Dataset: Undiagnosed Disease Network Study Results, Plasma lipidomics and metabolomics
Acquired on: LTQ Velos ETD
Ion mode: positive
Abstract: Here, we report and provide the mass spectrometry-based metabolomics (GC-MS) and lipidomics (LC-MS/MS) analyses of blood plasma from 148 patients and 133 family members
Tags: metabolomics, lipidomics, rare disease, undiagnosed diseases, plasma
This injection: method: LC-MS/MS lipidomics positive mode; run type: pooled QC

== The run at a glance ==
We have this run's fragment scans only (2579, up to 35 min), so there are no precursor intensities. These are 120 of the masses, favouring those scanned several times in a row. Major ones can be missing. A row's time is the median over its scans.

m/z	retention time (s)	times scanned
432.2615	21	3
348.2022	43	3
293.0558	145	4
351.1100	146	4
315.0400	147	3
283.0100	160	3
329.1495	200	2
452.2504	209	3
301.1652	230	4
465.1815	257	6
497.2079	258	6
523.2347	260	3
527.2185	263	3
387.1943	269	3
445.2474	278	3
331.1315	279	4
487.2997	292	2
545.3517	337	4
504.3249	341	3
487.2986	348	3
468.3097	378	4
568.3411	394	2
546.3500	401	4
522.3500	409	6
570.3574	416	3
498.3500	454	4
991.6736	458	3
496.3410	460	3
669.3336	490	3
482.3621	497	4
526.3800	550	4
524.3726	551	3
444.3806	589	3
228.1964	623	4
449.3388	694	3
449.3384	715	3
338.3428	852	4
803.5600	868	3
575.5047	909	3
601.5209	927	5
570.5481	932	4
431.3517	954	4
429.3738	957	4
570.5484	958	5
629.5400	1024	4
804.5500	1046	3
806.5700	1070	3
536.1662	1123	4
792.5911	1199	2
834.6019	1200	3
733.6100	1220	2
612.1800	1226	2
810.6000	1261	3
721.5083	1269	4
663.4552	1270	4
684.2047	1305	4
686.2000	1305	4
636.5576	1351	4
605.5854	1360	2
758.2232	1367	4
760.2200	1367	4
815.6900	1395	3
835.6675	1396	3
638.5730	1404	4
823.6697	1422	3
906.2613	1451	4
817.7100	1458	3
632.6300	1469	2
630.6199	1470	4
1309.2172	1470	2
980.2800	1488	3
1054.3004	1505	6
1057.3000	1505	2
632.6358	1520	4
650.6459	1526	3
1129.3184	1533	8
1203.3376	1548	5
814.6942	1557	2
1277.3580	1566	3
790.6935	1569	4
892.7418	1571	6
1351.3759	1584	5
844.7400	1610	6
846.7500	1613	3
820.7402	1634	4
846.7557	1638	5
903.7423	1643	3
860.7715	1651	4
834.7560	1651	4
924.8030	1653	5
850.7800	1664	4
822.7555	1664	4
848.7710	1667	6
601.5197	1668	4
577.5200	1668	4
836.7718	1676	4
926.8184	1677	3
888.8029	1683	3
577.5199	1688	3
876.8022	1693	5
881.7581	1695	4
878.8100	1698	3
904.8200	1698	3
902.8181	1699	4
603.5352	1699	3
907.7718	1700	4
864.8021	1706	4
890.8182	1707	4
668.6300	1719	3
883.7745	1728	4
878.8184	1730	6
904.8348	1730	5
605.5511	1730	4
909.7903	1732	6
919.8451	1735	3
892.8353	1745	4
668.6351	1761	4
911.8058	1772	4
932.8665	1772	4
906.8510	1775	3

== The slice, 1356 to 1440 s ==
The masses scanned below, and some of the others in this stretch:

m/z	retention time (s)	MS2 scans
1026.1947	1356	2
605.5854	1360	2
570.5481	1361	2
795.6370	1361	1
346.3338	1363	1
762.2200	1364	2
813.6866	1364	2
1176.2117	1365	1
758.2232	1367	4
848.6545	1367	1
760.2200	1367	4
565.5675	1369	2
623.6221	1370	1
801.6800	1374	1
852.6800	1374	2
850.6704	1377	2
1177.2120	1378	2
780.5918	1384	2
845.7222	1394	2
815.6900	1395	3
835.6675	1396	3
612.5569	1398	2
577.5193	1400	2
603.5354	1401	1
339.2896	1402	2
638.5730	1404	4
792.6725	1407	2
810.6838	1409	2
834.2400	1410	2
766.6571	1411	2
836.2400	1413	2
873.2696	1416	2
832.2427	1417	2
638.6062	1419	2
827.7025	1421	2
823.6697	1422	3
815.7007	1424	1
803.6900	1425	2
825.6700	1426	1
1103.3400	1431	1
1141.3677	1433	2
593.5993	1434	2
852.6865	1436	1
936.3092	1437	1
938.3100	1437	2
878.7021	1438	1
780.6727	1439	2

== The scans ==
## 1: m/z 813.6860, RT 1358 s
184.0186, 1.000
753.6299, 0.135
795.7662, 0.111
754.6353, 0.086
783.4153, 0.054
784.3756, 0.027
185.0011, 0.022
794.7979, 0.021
Ion formula C47H94N2O6P+; adduct and structure open. This scan alone may not settle the call.

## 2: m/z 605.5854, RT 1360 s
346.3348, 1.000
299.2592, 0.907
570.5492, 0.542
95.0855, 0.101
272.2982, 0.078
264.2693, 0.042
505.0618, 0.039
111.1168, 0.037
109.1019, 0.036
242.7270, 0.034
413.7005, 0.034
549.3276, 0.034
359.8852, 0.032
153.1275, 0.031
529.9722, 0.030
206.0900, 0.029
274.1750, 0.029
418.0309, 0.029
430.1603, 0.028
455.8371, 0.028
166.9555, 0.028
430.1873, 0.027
Neutral losses: H2O + NH3 to 570.5492. Low-mass fragments fit 95.0855 C7H11+.

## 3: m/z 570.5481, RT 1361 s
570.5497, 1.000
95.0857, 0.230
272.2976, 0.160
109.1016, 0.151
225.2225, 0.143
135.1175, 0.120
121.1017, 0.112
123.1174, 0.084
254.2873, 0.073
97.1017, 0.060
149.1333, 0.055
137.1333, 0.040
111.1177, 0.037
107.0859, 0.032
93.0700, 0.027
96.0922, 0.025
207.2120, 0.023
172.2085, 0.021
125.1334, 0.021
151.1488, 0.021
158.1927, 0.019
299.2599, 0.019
Ion formula probably C35H72NO4+. This scan alone may not settle the call. Confidence 0.76.
Fragment ions:
  570.5497: C35H72NO4+ (precursor)
  299.2599: C18H35O3+
  225.2225: C15H29O+
  207.2120: C15H27+
  151.1488: C11H19+
  149.1333: C11H17+
  137.1333: C10H17+
  135.1175: C10H15+
  125.1334: C9H17+
  123.1174: C9H15+
  121.1017: C9H13+
  111.1177: C8H15+
  109.1016: C8H13+
  107.0859: C8H11+
  97.1017: C7H13+
  95.0857: C7H11+
  93.0700: C7H9+

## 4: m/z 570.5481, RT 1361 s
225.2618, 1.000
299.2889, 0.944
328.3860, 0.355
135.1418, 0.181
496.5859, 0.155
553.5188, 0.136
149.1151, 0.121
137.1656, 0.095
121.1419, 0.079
Ion formula probably C35H72NO4+. This scan alone may not settle the call.

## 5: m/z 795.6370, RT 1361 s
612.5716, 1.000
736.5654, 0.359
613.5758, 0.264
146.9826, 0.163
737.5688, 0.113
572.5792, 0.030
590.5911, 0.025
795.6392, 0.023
Likely formula C44H89N2O6P ([M+Na]+, ion C44H89N2NaO6P+). Confidence 0.78.
Fragment ions:
  795.6392: C44H89N2NaO6P+ (precursor)
  736.5654: C41H80NNaO6P+
  146.9826: C2H5NaO4P+

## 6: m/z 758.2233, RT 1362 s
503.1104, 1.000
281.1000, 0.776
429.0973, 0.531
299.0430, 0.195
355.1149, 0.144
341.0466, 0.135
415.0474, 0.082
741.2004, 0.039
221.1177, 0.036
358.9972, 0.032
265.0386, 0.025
Reads as siloxane background ion. This scan alone may not settle the call. Confidence 0.93.

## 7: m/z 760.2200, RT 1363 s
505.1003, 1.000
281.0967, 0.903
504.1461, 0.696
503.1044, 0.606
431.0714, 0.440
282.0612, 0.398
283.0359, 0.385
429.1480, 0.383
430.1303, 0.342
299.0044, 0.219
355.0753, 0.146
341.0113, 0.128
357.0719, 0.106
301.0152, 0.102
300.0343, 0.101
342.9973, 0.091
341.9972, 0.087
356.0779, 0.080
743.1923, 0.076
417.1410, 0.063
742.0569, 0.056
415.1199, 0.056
Reads as siloxane background ion. This scan alone may not settle the call. Confidence 0.93.

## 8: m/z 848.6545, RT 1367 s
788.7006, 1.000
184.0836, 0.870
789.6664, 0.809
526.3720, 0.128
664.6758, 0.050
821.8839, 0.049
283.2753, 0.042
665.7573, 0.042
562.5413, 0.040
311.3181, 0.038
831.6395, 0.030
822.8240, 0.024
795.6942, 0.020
Ion formula probably C50H91NO7P+. This scan alone may not settle the call. Much of the strong signal is not assigned to this ion.

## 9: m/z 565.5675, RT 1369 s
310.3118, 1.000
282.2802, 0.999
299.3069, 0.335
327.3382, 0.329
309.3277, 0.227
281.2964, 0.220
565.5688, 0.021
Likely N-[2-(hexadecanoylamino)ethyl]octadecanamide, CCCCCCCCCCCCCCCCCC(=O)NCCNC(=O)CCCCCCCCCCCCCCC or a close isomer (C36H72N2O2, [M+H]+). Confidence 0.73.
Fragment ions:
  565.5688: C36H73N2O2+ (precursor)
  327.3382: C20H43N2O+
  310.3118: C20H40NO+
  309.3277: C20H41N2+
  299.3069: C18H39N2O+
  282.2802: C18H36NO+
  281.2964: C18H37N2+

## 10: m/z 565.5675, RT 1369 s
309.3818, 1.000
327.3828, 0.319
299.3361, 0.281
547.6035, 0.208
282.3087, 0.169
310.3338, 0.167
Ion formula probably C36H73N2O2+. This scan alone may not settle the call. Much of the strong signal is not assigned to this ion.

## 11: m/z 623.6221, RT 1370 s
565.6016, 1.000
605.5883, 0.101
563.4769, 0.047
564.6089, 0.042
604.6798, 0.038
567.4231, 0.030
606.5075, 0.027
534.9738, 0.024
Reads as inorganic or metal-containing ion. This scan alone may not settle the call. Confidence 0.78.

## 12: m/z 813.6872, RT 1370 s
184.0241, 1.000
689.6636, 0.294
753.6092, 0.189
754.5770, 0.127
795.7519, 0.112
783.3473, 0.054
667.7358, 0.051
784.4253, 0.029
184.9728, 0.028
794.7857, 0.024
Ion formula C47H94N2O6P+; adduct and structure open. This scan alone may not settle the call.

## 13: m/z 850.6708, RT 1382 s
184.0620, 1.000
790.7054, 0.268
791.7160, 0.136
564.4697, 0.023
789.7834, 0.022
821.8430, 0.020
Ion formula probably C50H93NO7P+. This scan alone may not settle the call.

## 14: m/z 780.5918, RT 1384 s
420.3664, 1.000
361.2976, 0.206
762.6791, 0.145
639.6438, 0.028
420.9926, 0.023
Ion formula probably C45H83NO7P+. This scan alone may not settle the call.

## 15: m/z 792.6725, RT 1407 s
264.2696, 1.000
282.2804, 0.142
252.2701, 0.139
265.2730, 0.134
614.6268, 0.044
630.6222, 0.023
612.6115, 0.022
Likely the lipid HexCer 42:2;O2 (C48H91NO8, [M+H-H2O]+). Confidence 0.81.
Fragment ions:
  614.6268: C42H80NO+
  282.2804: C18H36NO+
  264.2696: C18H34N+
  252.2701: C17H34N+

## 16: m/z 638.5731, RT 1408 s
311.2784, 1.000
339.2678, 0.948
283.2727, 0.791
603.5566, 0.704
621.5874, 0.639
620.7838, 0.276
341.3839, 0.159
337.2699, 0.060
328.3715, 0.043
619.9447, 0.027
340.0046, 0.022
Ion formula probably C39H76NO5+. This scan alone may not settle the call. Much of the strong signal is not assigned to this ion.

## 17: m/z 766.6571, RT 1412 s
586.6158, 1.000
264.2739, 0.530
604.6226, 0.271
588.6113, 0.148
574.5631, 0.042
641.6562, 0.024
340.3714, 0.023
Ion formula C46H88NO7+; adduct and structure open. This scan alone may not settle the call.

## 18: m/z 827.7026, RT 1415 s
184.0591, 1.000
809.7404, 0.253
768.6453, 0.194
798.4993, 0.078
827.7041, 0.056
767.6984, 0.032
Ion formula probably C48H96N2O6P+. This scan alone may not settle the call.

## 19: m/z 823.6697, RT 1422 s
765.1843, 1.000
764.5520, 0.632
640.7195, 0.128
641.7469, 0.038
Ion formula C46H93N2NaO6P+; adduct and structure open. This scan alone may not settle the call. Much of the strong signal is not assigned to this ion.

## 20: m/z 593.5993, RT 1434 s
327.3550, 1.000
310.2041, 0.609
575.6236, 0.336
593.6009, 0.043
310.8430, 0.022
Ion formula C38H77N2O2+; adduct and structure open. This scan alone may not settle the call. Much of the strong signal is not assigned to this ion.

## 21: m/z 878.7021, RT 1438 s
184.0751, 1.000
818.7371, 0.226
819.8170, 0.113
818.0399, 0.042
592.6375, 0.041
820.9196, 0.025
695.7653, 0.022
[M+H]+ of PC O-44:5, C52H96NO7P (rule-based lipid annotation). Only the total of carbons and double bonds is known.

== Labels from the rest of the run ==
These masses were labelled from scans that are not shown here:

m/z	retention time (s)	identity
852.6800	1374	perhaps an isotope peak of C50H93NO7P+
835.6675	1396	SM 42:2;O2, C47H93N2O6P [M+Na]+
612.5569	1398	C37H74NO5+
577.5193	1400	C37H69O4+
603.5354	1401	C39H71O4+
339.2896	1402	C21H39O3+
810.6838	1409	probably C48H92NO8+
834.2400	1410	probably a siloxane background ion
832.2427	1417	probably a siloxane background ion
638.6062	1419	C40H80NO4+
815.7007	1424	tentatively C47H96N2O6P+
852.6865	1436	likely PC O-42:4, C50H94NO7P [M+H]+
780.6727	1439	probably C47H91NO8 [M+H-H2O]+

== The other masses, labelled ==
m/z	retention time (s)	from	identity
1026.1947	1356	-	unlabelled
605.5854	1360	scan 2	unlabelled
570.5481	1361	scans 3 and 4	tentatively C35H72NO4+
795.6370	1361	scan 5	probably C44H89N2O6P [M+Na]+
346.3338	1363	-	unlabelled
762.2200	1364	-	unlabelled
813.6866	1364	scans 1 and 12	probably C47H94N2O6P+
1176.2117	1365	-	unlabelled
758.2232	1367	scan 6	probably a siloxane background ion
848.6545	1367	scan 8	tentatively C50H91NO7P+ (the spectrum may be mixed)
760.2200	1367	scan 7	probably a siloxane background ion
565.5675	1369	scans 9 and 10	likely N-[2-(hexadecanoylamino)ethyl]octadecanamide or an isomer, C36H72N2O2 [M+H]+, usually a lab contaminant
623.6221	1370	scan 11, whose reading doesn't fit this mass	unlabelled
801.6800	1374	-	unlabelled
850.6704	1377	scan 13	tentatively C50H93NO7P+
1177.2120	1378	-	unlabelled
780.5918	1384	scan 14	tentatively C45H83NO7P+
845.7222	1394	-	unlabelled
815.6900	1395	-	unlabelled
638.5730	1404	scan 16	tentatively C39H76NO5+ (the spectrum may be mixed)
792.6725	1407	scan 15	likely HexCer 42:2;O2, C48H91NO8 [M+H-H2O]+
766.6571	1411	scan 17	probably C46H88NO7+
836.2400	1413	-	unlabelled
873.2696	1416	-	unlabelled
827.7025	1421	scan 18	tentatively C48H96N2O6P+
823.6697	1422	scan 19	probably C46H93N2NaO6P+ (the spectrum may be mixed)
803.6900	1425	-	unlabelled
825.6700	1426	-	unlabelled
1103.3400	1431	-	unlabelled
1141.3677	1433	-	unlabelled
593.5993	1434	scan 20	probably C38H77N2O2+ (the spectrum may be mixed)
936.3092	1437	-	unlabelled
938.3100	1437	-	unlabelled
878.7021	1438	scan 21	PC O-44:5, C52H96NO7P [M+H]+